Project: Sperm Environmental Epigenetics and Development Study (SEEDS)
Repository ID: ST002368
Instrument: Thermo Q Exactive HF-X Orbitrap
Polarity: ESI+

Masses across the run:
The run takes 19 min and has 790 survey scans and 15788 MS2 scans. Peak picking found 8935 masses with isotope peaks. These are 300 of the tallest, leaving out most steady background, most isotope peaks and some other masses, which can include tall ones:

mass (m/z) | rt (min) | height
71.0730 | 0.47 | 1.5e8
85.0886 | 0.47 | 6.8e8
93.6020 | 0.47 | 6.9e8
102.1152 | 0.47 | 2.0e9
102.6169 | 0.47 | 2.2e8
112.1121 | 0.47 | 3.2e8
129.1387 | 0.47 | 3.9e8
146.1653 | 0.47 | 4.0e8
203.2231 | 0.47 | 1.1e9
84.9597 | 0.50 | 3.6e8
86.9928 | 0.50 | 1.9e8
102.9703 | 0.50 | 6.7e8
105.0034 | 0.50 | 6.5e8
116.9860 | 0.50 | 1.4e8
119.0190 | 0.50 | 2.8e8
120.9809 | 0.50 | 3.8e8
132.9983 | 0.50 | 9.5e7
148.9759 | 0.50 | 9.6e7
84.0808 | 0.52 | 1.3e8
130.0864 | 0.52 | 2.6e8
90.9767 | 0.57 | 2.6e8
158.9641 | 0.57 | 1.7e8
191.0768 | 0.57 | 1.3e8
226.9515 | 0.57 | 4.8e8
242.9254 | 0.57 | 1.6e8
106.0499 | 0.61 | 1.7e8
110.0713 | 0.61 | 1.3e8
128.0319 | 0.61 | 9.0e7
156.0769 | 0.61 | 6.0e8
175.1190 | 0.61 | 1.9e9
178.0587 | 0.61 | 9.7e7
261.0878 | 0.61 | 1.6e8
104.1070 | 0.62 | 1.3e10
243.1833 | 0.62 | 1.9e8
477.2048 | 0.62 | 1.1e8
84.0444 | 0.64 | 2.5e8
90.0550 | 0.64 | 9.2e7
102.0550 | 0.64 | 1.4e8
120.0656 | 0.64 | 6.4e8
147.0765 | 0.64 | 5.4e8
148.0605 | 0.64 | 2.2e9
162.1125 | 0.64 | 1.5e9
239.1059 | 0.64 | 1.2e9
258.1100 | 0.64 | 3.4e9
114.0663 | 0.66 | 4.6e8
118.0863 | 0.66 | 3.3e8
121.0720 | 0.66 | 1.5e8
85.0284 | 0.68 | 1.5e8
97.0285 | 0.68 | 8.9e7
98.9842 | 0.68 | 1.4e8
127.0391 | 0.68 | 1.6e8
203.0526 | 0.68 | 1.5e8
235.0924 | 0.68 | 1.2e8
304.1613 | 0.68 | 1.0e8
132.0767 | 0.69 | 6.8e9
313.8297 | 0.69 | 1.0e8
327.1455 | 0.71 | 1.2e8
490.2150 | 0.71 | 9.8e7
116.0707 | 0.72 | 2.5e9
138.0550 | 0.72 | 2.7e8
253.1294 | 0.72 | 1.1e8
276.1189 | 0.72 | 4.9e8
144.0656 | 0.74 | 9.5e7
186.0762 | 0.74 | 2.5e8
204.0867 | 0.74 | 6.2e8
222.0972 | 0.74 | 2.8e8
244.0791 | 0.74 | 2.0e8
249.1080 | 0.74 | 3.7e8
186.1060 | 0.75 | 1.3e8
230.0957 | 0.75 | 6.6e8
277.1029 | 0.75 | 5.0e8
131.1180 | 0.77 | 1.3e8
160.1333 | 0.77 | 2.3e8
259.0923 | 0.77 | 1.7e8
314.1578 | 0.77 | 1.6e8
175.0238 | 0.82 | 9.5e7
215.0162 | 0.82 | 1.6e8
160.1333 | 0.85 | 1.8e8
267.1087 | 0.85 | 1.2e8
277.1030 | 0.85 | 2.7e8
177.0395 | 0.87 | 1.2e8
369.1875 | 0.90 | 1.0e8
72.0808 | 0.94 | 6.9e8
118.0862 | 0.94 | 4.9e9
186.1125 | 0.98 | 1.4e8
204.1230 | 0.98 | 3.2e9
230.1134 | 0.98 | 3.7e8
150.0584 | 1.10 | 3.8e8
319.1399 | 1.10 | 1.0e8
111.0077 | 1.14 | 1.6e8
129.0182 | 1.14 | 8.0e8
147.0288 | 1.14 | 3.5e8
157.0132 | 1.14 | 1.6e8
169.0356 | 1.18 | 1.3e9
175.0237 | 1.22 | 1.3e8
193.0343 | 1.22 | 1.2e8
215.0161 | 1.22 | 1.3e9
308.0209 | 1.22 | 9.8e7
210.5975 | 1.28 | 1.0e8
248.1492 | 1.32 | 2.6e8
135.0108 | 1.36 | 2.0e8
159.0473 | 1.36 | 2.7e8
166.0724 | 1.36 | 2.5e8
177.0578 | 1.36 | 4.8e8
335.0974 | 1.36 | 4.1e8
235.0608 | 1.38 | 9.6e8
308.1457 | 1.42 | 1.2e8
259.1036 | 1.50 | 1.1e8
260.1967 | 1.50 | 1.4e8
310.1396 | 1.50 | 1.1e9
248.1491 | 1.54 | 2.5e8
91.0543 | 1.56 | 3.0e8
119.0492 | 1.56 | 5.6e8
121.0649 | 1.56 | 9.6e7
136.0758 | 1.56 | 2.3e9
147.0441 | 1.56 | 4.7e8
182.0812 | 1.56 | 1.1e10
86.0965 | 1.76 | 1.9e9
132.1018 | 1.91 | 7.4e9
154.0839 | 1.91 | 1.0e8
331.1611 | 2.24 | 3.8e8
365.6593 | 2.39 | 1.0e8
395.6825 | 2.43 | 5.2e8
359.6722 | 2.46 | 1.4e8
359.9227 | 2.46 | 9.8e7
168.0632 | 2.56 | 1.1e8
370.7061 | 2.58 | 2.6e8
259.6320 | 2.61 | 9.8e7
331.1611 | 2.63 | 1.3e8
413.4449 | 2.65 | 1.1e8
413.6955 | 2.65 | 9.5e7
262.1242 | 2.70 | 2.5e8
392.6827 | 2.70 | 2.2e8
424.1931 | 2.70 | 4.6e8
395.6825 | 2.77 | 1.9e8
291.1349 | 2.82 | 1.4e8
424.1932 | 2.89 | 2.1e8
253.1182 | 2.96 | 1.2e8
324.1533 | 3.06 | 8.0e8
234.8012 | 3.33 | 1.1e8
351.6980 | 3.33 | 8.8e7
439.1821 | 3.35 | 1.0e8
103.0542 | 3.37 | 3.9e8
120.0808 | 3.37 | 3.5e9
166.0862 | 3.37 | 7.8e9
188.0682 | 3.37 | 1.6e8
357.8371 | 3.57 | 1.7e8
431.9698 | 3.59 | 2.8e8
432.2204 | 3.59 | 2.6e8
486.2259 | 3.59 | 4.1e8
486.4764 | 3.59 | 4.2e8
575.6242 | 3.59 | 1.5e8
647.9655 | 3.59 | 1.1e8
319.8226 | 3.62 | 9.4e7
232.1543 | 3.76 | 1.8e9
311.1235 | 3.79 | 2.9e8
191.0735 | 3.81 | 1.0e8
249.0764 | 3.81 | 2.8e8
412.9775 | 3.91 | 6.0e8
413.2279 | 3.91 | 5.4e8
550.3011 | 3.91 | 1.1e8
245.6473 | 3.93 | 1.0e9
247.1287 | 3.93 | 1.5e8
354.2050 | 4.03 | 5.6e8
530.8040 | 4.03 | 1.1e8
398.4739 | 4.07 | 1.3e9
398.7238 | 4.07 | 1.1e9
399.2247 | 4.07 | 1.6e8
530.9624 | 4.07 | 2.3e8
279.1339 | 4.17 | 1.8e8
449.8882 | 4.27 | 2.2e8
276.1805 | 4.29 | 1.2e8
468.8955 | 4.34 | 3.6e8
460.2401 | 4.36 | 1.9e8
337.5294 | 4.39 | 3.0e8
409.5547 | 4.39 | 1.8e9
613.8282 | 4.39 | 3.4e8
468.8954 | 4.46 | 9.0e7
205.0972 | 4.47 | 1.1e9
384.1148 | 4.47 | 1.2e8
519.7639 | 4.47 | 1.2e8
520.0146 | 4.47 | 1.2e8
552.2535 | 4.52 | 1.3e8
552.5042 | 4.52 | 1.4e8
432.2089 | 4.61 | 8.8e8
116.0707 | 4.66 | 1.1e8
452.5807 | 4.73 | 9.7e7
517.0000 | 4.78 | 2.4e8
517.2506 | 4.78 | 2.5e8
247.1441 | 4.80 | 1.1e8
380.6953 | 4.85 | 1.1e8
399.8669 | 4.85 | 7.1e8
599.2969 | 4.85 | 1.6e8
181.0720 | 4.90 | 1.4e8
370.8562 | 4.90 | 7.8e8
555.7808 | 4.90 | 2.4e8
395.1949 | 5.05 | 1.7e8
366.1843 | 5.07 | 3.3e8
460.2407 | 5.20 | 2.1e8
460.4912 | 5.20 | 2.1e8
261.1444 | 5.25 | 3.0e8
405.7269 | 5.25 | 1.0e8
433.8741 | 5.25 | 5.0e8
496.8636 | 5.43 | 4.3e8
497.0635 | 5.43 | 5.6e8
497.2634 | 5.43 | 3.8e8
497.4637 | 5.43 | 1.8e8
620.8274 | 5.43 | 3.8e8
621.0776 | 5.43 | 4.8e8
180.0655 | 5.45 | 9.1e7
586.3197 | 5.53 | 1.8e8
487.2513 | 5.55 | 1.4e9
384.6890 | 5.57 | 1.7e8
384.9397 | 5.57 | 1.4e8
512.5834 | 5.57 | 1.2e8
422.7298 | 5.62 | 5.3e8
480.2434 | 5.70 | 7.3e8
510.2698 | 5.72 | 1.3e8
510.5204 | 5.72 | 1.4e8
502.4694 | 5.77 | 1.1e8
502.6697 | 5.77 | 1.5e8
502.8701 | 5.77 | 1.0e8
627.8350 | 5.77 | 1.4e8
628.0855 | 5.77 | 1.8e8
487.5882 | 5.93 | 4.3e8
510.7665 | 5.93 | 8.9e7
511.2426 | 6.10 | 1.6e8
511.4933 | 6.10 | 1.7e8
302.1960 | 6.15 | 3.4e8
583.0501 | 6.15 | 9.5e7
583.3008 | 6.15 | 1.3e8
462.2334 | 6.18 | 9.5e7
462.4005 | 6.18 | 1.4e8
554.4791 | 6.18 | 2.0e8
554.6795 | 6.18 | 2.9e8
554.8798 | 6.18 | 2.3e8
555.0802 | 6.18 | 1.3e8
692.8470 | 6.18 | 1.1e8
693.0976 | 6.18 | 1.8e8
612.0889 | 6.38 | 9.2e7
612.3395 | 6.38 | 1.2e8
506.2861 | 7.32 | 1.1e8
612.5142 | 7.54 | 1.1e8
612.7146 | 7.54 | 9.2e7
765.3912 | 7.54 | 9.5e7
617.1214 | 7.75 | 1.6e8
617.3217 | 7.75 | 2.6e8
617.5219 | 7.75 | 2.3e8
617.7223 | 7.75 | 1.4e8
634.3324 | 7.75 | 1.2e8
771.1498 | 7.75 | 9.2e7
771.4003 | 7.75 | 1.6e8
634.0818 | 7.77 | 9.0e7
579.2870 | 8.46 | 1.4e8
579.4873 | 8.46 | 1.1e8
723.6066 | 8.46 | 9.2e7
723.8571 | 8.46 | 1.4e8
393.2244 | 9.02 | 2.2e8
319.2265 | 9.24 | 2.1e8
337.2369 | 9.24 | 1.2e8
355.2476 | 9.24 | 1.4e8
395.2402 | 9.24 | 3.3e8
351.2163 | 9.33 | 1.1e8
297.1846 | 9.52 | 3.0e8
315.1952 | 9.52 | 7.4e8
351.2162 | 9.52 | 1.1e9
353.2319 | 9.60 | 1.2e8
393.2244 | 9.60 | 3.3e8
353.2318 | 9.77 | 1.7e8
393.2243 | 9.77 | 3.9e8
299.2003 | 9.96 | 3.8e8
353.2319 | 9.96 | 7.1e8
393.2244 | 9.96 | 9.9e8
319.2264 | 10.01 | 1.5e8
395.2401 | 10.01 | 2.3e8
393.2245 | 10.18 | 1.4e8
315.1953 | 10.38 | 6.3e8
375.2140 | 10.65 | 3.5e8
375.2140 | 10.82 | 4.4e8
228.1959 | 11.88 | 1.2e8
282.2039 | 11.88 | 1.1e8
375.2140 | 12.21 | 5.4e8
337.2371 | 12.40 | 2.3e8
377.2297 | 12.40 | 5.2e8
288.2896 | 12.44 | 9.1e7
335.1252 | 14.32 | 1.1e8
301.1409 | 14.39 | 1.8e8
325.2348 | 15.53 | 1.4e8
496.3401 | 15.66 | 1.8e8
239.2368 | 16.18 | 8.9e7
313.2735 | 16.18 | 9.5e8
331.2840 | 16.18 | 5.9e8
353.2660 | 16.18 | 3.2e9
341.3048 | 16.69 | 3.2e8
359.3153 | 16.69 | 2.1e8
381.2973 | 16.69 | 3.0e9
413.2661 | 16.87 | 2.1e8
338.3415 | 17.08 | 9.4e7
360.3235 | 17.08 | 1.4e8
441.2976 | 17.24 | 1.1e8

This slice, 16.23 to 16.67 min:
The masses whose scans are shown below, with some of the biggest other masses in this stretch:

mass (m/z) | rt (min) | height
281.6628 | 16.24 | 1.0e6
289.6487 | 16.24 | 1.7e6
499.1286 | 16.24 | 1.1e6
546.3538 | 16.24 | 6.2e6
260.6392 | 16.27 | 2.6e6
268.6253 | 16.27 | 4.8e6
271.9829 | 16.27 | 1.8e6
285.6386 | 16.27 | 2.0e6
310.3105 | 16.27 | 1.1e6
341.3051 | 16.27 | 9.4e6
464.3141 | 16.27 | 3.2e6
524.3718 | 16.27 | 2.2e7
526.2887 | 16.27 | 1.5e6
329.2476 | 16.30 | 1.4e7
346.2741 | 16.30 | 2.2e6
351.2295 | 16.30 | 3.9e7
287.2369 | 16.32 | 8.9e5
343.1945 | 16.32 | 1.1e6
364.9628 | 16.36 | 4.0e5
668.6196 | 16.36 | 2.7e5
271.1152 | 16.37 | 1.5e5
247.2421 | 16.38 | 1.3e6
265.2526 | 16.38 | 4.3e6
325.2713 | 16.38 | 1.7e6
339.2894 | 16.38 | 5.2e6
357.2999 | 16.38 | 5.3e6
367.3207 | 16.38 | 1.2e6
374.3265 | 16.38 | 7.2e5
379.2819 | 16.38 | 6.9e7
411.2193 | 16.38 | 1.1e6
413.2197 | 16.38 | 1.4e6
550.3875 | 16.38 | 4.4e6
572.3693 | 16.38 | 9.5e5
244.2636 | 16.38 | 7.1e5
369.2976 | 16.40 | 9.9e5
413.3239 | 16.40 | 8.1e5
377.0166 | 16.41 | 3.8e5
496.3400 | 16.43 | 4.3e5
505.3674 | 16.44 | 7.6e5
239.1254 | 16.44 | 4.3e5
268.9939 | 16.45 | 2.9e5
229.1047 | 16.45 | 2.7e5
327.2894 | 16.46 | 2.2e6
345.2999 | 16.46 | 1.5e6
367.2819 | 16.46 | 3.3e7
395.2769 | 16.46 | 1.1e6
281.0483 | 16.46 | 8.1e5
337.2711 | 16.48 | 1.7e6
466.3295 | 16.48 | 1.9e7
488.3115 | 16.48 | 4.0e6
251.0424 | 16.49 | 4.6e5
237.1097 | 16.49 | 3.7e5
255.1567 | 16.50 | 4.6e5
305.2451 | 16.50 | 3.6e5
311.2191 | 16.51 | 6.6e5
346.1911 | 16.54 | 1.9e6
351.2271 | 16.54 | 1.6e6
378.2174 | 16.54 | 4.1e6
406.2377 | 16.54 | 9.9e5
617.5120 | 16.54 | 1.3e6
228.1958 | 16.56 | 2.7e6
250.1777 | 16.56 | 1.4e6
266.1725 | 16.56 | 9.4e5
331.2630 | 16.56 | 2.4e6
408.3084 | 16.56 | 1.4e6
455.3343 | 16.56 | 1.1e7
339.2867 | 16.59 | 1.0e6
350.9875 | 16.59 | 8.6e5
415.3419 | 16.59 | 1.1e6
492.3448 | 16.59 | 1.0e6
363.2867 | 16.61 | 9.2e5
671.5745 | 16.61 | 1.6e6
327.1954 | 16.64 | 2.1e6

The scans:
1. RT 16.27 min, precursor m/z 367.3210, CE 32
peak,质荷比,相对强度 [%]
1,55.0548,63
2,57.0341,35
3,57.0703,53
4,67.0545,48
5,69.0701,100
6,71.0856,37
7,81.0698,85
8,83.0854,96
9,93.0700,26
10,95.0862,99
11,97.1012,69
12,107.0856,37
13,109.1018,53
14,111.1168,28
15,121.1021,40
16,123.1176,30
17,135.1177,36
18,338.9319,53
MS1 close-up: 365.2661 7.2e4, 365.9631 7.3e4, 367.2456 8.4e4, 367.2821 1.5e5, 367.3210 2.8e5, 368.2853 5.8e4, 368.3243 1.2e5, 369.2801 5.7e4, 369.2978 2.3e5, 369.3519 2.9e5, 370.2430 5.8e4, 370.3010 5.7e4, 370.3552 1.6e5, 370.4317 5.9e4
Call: Fragment formulas: 95.0862 C7H11+, 83.0854 C6H11+, 81.0698 C6H9+, 69.0701 C5H9+. The ion is C23H43O3+. Estimated probability 1.00. Class: Glycerolipids.

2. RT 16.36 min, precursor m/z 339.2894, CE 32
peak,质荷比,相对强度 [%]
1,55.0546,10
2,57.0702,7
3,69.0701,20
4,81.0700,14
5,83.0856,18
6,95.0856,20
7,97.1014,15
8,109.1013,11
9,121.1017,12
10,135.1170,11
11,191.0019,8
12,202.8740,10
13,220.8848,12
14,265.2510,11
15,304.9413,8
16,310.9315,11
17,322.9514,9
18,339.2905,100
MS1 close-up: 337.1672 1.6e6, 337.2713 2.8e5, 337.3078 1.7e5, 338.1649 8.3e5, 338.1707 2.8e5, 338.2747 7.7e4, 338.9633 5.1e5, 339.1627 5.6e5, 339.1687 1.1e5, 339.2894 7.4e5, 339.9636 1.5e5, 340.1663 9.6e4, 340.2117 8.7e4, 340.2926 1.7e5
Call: Assigned ions: 121.1017 C9H13+, 97.1014 C7H13+, 95.0856 C7H11+, 83.0856 C6H11+, 81.0700 C6H9+, 69.0701 C5H9+. The ion is C21H39O3+. Estimated probability 1.00. Class: Glycerolipids.

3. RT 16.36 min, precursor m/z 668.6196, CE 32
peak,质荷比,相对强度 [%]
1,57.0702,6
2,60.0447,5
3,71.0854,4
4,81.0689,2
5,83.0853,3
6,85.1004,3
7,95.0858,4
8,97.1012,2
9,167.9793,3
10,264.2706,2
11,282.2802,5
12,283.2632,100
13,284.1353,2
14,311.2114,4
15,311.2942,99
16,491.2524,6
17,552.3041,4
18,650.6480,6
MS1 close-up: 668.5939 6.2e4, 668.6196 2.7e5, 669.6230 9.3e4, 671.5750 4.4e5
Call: Assigned product ions: 311.2942 C20H39O2+, 283.2632 C18H35O2+, 57.0702 C4H9+. The ion is C41H82NO5+. Estimated probability 0.98.

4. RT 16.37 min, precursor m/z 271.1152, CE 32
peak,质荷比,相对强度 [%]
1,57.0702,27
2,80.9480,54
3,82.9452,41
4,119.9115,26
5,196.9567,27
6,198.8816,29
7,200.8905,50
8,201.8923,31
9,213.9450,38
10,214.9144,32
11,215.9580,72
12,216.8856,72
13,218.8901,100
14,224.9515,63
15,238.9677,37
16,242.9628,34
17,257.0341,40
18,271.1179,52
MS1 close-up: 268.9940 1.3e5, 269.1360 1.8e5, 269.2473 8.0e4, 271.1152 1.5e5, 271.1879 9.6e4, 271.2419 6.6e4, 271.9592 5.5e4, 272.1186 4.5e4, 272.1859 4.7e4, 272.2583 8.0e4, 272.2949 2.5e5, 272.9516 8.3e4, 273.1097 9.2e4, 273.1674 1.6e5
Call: Low-mass fragments fit 57.0702 C4H9+. No formula scored well. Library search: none. The spectrum may be mixed.

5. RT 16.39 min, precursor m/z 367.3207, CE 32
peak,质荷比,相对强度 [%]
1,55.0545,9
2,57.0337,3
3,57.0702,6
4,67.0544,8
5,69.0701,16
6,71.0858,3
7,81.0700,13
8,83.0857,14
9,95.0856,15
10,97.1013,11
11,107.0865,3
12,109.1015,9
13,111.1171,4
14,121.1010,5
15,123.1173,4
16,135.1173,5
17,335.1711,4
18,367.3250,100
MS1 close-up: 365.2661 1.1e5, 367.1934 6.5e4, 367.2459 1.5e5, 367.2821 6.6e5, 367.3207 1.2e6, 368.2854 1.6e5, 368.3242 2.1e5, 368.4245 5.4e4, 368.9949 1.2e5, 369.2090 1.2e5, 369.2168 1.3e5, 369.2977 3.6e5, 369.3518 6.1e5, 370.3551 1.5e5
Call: Peaks explained: 97.1013 C7H13+, 95.0856 C7H11+, 83.0857 C6H11+, 81.0700 C6H9+, 69.0701 C5H9+, 55.0545 C4H7+. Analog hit: MG 18:1 | [M+H-H2O]+ | delta +28.0313 | +C2H4. That gives C23H43O3+. Most simply C2H4 more (chain two carbons longer, or two methyls), position undetermined.

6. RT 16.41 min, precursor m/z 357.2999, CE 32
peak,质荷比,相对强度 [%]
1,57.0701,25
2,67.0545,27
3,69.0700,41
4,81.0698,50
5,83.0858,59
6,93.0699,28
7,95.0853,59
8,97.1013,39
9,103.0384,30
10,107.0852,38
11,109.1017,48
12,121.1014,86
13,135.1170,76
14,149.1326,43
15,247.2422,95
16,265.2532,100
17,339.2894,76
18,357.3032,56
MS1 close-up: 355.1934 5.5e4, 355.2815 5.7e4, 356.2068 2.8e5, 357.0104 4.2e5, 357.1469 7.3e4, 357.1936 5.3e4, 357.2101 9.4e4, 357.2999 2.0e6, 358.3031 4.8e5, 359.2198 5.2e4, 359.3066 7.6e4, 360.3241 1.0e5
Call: Peaks explained: 265.2532 C18H33O+, 247.2422 C18H31+. MG 18:1, C21H40O4, [M+H]+ (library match).

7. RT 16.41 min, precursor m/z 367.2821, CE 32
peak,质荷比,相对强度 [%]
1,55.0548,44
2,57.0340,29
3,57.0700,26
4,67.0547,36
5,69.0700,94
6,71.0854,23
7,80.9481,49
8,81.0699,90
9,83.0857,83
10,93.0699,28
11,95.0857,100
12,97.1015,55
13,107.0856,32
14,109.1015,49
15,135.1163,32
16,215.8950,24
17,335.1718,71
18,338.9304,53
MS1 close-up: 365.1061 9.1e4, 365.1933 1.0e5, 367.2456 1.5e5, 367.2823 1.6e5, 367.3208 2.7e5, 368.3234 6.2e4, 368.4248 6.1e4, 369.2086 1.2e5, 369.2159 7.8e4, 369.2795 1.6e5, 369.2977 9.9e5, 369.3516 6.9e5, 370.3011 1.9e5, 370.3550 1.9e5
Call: The ion is C20H40NaO4+. This ion alone may not settle the call. Estimated probability 0.91.

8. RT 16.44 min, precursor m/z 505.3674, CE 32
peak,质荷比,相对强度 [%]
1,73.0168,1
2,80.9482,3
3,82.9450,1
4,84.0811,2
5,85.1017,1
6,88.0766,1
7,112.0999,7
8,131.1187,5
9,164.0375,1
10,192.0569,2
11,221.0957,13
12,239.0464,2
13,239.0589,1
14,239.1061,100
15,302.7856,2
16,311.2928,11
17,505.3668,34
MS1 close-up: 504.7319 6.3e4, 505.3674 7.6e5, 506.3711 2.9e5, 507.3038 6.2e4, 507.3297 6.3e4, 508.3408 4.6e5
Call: Ion C26H53N2O5S+, likely [M+H]+ of C26H52N2O5S; structure open. Estimated probability 0.96.
Chance of each structure for C26H52N2O5S [M+H]+: CCCCCCCCCCCCCCCCCC(=O)OCCN1CCN(CCS(=O)(=O)O)CC1 (in silico) 0.21 | not listed 0.79

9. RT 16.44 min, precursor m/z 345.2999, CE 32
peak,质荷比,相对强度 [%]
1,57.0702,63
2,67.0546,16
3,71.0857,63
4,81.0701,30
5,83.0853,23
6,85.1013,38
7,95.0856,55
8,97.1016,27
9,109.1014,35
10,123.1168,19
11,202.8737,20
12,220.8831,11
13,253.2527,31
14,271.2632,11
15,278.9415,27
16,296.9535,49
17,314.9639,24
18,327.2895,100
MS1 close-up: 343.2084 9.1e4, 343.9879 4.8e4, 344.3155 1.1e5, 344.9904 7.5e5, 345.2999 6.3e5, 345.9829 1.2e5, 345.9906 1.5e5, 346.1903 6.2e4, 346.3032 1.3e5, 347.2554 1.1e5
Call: Mass differences fit H2O to 327.2895. Fragment formulas: 327.2895 C20H39O3+, 57.0702 C4H9+. Likely the lipid MG 17:0 (C20H40O4, [M+H]+). Estimated probability 0.75. The spectrum may be mixed.

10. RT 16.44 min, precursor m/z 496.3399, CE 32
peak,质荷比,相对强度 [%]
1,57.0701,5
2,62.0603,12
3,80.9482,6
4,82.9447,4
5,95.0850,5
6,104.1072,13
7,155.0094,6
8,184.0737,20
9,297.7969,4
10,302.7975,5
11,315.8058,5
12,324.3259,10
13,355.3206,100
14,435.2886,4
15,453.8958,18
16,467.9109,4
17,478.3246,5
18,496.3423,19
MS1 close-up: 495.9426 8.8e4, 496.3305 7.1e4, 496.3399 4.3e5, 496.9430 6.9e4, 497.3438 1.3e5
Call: Assigned ions: 355.3206 C22H43O3+, 184.0737 C5H15NO4P+, 104.1072 C5H14NO+. The ion is C24H51NO7P+. Estimated probability 1.00.

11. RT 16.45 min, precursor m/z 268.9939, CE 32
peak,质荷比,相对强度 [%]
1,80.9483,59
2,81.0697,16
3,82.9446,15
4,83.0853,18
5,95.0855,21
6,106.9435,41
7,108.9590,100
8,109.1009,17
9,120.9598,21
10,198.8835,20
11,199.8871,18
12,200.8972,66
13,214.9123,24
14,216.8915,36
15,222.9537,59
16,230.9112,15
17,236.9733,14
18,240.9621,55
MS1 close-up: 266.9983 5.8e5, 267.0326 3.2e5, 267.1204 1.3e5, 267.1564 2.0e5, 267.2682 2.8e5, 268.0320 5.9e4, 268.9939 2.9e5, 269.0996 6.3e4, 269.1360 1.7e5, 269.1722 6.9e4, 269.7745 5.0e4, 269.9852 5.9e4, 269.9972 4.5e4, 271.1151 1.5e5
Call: Likely inorganic or metal-containing ion. Estimated probability 0.80. The spectrum may be mixed.

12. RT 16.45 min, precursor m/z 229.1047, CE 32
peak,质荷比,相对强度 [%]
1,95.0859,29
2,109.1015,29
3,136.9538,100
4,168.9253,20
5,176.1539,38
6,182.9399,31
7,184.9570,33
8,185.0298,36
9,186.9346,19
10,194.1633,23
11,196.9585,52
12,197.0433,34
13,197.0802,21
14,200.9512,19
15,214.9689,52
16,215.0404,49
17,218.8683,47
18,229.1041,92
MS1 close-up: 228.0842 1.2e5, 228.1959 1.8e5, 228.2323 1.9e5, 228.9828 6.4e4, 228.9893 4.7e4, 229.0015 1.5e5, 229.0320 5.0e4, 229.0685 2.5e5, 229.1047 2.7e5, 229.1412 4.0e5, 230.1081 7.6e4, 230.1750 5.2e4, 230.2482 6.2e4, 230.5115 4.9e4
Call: No formula scored well. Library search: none. The spectrum may be mixed.

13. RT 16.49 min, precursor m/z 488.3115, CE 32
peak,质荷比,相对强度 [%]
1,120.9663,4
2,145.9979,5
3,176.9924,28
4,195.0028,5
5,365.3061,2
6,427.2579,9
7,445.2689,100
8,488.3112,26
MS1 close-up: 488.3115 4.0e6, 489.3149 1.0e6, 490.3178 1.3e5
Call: Peaks explained: 445.2689 C21H43NaO6P+, 427.2579 C21H41NaO5P+, 176.9924 C3H7NaO5P+. Likely the lipid LPE O-18:1 (C23H48NO6P, [M+Na]+). Estimated probability 0.72.

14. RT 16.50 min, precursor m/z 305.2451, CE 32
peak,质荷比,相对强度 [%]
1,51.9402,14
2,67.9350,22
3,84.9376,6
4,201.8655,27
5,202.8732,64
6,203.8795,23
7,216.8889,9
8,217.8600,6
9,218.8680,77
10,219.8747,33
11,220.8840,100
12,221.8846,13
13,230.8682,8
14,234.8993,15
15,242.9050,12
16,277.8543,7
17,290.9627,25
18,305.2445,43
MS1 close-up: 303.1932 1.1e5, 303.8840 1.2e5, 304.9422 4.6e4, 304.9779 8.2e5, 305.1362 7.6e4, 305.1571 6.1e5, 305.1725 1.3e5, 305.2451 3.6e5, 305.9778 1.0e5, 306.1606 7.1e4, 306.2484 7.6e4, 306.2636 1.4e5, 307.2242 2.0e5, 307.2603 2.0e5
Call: The ion is C18H34NaO2+. This ion alone may not settle the call. Much of the strong signal is not assigned to this ion. The spectrum may be mixed.

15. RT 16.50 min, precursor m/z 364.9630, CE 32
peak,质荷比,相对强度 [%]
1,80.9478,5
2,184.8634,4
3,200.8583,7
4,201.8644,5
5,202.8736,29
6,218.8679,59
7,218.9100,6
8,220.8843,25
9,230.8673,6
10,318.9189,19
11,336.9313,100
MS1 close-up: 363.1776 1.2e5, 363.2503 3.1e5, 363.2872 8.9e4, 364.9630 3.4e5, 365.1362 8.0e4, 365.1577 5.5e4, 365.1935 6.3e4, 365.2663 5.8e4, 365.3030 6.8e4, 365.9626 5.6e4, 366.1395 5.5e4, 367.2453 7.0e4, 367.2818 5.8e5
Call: Likely inorganic or metal-containing ion. Estimated probability 0.80.

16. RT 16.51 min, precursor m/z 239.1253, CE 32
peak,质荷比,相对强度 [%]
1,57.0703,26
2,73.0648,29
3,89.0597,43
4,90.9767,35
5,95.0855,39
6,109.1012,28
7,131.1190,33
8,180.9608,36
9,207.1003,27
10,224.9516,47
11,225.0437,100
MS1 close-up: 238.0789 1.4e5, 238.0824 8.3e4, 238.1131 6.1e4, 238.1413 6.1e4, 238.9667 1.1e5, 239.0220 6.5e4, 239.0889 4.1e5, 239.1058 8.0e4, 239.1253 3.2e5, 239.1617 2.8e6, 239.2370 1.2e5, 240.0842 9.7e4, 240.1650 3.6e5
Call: Likely metal adduct ion. A better scan would help confirm this. Estimated probability 0.90. The spectrum may be mixed.

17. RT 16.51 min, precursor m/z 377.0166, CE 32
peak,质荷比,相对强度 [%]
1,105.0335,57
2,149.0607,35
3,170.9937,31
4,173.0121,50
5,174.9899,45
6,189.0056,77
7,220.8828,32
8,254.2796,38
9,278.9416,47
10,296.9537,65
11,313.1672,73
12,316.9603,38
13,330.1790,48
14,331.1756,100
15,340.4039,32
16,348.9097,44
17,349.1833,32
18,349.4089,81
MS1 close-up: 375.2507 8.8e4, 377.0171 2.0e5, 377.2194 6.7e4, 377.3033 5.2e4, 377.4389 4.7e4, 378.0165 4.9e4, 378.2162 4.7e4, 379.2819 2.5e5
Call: Likely inorganic or metal-containing ion. A better scan would help confirm this. Estimated probability 0.78.

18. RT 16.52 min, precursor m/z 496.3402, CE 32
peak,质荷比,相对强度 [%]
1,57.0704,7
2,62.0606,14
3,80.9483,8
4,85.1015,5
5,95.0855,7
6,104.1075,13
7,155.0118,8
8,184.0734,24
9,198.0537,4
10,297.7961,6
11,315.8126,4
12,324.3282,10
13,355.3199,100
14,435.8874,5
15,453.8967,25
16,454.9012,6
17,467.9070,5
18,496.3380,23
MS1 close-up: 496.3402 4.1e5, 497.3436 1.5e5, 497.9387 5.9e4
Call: Assigned product ions: 355.3199 C22H43O3+, 184.0734 C5H15NO4P+, 104.1075 C5H14NO+, 62.0606 C2H8NO+. The ion is C24H51NO7P+. Estimated probability 1.00.

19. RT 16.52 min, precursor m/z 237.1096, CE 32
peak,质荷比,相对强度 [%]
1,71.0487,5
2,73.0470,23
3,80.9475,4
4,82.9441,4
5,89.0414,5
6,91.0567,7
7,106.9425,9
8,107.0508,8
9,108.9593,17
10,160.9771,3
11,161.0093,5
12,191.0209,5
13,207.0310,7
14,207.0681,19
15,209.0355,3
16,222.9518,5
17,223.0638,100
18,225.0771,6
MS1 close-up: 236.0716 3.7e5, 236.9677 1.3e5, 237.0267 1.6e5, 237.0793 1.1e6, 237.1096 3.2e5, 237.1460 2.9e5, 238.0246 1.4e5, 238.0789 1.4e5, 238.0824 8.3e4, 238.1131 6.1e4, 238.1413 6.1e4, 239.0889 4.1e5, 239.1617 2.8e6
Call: Likely siloxane background ion. Estimated probability 0.95. The spectrum may be mixed.

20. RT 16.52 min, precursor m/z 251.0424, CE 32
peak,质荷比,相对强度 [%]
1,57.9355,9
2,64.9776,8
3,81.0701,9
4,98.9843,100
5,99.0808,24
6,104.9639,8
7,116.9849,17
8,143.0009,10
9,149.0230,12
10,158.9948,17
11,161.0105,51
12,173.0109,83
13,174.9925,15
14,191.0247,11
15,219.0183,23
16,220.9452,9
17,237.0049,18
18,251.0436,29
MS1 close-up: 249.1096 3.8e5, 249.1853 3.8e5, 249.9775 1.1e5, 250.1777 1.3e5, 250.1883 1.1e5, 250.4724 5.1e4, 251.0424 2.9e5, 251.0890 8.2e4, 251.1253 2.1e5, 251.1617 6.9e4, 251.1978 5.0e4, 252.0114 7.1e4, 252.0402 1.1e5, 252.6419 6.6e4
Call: Likely metal adduct ion. Estimated probability 0.53. The spectrum may be mixed.

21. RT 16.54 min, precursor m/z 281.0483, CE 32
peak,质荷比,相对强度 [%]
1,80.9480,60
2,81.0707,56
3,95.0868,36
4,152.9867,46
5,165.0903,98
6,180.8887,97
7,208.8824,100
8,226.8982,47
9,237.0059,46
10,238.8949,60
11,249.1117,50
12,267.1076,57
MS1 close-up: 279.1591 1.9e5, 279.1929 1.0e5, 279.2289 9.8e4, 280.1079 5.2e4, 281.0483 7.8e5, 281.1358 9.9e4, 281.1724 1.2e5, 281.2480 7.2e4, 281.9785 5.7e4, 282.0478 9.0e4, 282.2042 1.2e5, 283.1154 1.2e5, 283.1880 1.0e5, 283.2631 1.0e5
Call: Likely inorganic or metal-containing ion. Estimated probability 0.80.

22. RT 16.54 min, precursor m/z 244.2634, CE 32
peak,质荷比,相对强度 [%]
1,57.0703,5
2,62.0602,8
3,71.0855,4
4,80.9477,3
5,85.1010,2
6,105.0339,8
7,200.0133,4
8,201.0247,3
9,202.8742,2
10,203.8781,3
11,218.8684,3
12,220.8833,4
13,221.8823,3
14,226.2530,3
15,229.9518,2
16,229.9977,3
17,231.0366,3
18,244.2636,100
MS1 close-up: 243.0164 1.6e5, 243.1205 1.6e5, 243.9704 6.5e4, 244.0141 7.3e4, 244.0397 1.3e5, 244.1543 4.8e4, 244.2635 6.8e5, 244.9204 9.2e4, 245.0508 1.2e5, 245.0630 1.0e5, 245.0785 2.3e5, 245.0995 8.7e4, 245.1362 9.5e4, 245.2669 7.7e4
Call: Mass differences fit H2O to 226.2530. Peaks explained: 71.0855 C5H11+, 62.0602 C2H8NO+, 57.0703 C4H9+. Ion C15H34NO+, likely [M+H]+ of C15H33NO; structure open.

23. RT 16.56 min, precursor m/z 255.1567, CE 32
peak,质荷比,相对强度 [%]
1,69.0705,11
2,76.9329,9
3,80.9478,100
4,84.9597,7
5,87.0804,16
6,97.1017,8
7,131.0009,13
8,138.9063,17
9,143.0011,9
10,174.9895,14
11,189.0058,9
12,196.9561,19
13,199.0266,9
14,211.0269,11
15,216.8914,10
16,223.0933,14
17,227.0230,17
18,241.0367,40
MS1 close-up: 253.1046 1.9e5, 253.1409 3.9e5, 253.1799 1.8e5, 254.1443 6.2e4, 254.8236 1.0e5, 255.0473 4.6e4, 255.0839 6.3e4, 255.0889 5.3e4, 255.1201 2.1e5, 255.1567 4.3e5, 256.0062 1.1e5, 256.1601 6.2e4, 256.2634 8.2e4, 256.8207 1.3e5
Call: Low-mass fragments fit 97.1017 C7H13+, 87.0804 C5H11O+, 69.0705 C5H9+. No formula scored well. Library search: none. The spectrum may be mixed.

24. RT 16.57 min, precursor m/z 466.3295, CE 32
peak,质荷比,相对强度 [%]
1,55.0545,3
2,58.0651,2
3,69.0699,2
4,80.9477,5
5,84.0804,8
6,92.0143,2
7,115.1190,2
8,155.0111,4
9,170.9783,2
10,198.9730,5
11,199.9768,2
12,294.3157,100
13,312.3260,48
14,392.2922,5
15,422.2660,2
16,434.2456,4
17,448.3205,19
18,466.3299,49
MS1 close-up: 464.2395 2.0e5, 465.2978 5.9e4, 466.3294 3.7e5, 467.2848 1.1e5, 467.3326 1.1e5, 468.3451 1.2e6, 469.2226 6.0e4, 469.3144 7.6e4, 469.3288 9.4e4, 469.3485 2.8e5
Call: Appears at about the same time as scan 13, and together they fit one molecule, C23H48NO6P, as [M+Na]+ there and [M+H]+ here. That would make the ion C23H49NO6P+.

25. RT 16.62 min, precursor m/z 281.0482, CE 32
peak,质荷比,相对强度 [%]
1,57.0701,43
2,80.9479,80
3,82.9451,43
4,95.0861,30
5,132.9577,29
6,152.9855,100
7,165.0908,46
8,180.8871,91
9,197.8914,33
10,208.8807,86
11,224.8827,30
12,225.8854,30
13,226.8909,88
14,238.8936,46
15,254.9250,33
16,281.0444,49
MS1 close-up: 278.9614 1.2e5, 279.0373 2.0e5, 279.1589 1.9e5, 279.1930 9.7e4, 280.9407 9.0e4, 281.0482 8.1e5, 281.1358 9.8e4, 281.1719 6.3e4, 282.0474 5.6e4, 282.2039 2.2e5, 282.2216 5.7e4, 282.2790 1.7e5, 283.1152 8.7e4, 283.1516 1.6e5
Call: Likely inorganic or metal-containing ion. Estimated probability 0.80.

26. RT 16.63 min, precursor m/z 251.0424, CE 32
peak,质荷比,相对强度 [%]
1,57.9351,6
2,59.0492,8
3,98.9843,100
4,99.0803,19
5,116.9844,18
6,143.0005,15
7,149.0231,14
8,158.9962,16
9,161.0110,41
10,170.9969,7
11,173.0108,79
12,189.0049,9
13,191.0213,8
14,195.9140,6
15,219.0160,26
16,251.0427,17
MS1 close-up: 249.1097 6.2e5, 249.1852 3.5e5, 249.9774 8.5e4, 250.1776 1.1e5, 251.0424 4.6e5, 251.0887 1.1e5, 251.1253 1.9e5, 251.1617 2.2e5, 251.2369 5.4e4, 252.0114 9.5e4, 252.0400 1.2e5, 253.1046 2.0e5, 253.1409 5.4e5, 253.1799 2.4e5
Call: Likely metal adduct ion. Estimated probability 0.53. The spectrum may be mixed.

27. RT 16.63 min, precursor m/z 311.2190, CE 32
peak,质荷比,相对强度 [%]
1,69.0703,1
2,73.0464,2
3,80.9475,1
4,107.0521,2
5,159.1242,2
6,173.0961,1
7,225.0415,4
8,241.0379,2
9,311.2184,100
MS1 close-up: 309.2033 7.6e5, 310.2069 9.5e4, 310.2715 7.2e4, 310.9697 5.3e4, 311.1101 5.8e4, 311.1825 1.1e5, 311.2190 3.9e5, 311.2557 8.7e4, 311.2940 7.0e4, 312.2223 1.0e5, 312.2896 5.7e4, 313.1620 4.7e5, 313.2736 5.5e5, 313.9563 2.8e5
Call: Reads as magnesium adduct ion (MgC18H32ONa+). Estimated probability 0.97.

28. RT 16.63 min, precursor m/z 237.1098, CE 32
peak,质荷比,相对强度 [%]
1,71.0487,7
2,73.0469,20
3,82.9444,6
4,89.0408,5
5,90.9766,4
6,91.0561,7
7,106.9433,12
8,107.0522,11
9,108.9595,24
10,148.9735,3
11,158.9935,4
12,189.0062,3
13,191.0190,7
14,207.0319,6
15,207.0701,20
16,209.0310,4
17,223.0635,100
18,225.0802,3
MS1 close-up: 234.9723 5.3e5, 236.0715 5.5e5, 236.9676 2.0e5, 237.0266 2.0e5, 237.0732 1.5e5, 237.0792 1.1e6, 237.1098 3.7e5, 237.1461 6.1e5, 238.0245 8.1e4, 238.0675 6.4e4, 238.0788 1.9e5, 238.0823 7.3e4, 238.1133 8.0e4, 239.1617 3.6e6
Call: Likely siloxane background ion. Estimated probability 0.95. The spectrum may be mixed.

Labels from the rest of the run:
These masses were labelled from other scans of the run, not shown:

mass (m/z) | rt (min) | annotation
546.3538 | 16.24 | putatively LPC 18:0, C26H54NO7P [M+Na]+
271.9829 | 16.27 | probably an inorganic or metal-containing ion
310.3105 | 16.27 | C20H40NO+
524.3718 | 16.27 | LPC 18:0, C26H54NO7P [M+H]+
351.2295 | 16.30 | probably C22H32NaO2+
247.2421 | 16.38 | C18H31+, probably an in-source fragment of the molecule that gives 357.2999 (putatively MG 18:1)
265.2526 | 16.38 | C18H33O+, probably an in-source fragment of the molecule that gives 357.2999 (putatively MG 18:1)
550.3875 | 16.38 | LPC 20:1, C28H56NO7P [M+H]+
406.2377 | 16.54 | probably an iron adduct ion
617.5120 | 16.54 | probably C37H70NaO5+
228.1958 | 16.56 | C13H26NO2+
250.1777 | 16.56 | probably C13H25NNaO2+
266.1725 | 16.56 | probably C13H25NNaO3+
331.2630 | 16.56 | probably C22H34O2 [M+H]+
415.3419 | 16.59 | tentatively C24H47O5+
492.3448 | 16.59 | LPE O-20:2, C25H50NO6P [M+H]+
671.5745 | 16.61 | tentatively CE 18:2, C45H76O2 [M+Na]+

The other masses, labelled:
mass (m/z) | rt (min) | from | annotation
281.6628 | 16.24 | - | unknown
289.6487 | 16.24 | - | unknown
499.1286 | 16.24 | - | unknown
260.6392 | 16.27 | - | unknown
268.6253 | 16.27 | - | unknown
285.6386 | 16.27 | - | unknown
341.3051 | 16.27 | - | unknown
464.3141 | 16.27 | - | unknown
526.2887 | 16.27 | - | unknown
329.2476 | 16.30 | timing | probably [M+H]+ of the molecule that gives 351.2295 (C22H32O2)
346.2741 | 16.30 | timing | probably [M+NH4]+ of the molecule that gives 351.2295 (C22H32O2)
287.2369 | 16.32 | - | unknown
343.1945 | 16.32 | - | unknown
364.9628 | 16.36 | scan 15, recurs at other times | probably an inorganic or metal-containing ion (perhaps background, or a peak's tail)
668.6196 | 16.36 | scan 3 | C41H82NO5+
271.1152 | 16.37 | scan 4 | unknown
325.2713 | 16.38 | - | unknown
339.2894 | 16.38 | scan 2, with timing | probably [M+H-H2O]+ of the molecule that gives 357.2999 (putatively MG 18:1)
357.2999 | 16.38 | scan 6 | putatively MG 18:1, C21H40O4 [M+H]+
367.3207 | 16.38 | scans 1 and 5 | C23H43O3+
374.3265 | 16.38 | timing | probably [M+NH4]+ of the molecule that gives 357.2999 (putatively MG 18:1)
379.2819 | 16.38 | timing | probably [M+Na]+ of the molecule that gives 357.2999 (putatively MG 18:1)
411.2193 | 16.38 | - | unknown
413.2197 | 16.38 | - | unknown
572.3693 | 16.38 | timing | probably [M+Na]+ of the molecule that gives 550.3875 (LPC 20:1)
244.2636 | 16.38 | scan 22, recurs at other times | probably C15H33NO [M+H]+ (perhaps background, or a peak's tail)
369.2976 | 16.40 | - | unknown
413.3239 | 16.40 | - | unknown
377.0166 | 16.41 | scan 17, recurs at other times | probably an inorganic or metal-containing ion (perhaps background, or a peak's tail)
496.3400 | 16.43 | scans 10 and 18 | C24H51NO7P+
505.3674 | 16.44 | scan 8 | probably C26H52N2O5S [M+H]+
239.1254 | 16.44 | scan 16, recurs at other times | probably a metal adduct ion (perhaps background, or a peak's tail)
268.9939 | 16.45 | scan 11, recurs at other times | probably an inorganic or metal-containing ion (perhaps background, or a peak's tail)
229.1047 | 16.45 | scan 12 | unknown
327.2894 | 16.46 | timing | probably [M+H-H2O]+ of the molecule that gives 345.2999 (likely MG 17:0)
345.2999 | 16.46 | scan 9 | likely MG 17:0, C20H40O4 [M+H]+ (the spectrum may be mixed)
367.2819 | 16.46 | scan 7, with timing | probably [M+Na]+ of the molecule that gives 345.2999 (likely MG 17:0)
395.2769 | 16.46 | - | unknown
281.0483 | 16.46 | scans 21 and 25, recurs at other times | probably an inorganic or metal-containing ion (perhaps background, or a peak's tail)
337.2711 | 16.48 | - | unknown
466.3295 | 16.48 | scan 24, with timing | probably [M+H]+ of the molecule that gives 488.3115 (likely LPE O-18:1)
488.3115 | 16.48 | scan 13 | likely LPE O-18:1, C23H48NO6P [M+Na]+
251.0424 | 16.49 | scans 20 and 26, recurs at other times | probably a metal adduct ion (perhaps background, or a peak's tail)
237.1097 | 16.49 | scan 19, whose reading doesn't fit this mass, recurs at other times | unknown (perhaps background, or a peak's tail)
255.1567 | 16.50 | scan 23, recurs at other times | unknown (perhaps background, or a peak's tail)
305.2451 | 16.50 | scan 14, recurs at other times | probably C18H34NaO2+ (the spectrum may be mixed) (perhaps background, or a peak's tail)
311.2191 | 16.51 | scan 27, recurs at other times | probably a magnesium adduct ion (perhaps background, or a peak's tail)
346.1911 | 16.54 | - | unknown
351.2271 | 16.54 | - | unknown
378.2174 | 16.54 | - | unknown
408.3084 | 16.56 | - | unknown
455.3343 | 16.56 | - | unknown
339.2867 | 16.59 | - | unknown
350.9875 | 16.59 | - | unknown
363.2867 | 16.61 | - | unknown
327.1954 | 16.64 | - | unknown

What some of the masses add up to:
- At 16.30 min, 3 masses probably come from one molecule, C22H32O2: 351.2295 [M+Na]+, 329.2476 [M+H]+ and 346.2741 [M+NH4]+.
- At 16.38 min, 6 masses probably come from one molecule, putatively MG 18:1 (C21H40O4): 357.2999 [M+H]+, 379.2819 [M+Na]+, 374.3265 [M+NH4]+, 339.2894 [M+H-H2O]+, 247.2421 fragment and 265.2526 fragment.
- At 16.38 min, 2 masses probably come from one molecule, LPC 20:1 (C28H56NO7P): 550.3875 [M+H]+ and 572.3693 [M+Na]+.
- At 16.46 min, 3 masses probably come from one molecule, likely MG 17:0 (C20H40O4): 345.2999 [M+H]+, 367.2819 [M+Na]+ and 327.2894 [M+H-H2O]+.
- At 16.48 min, 2 masses probably come from one molecule, likely LPE O-18:1 (C23H48NO6P): 488.3115 [M+Na]+ and 466.3295 [M+H]+.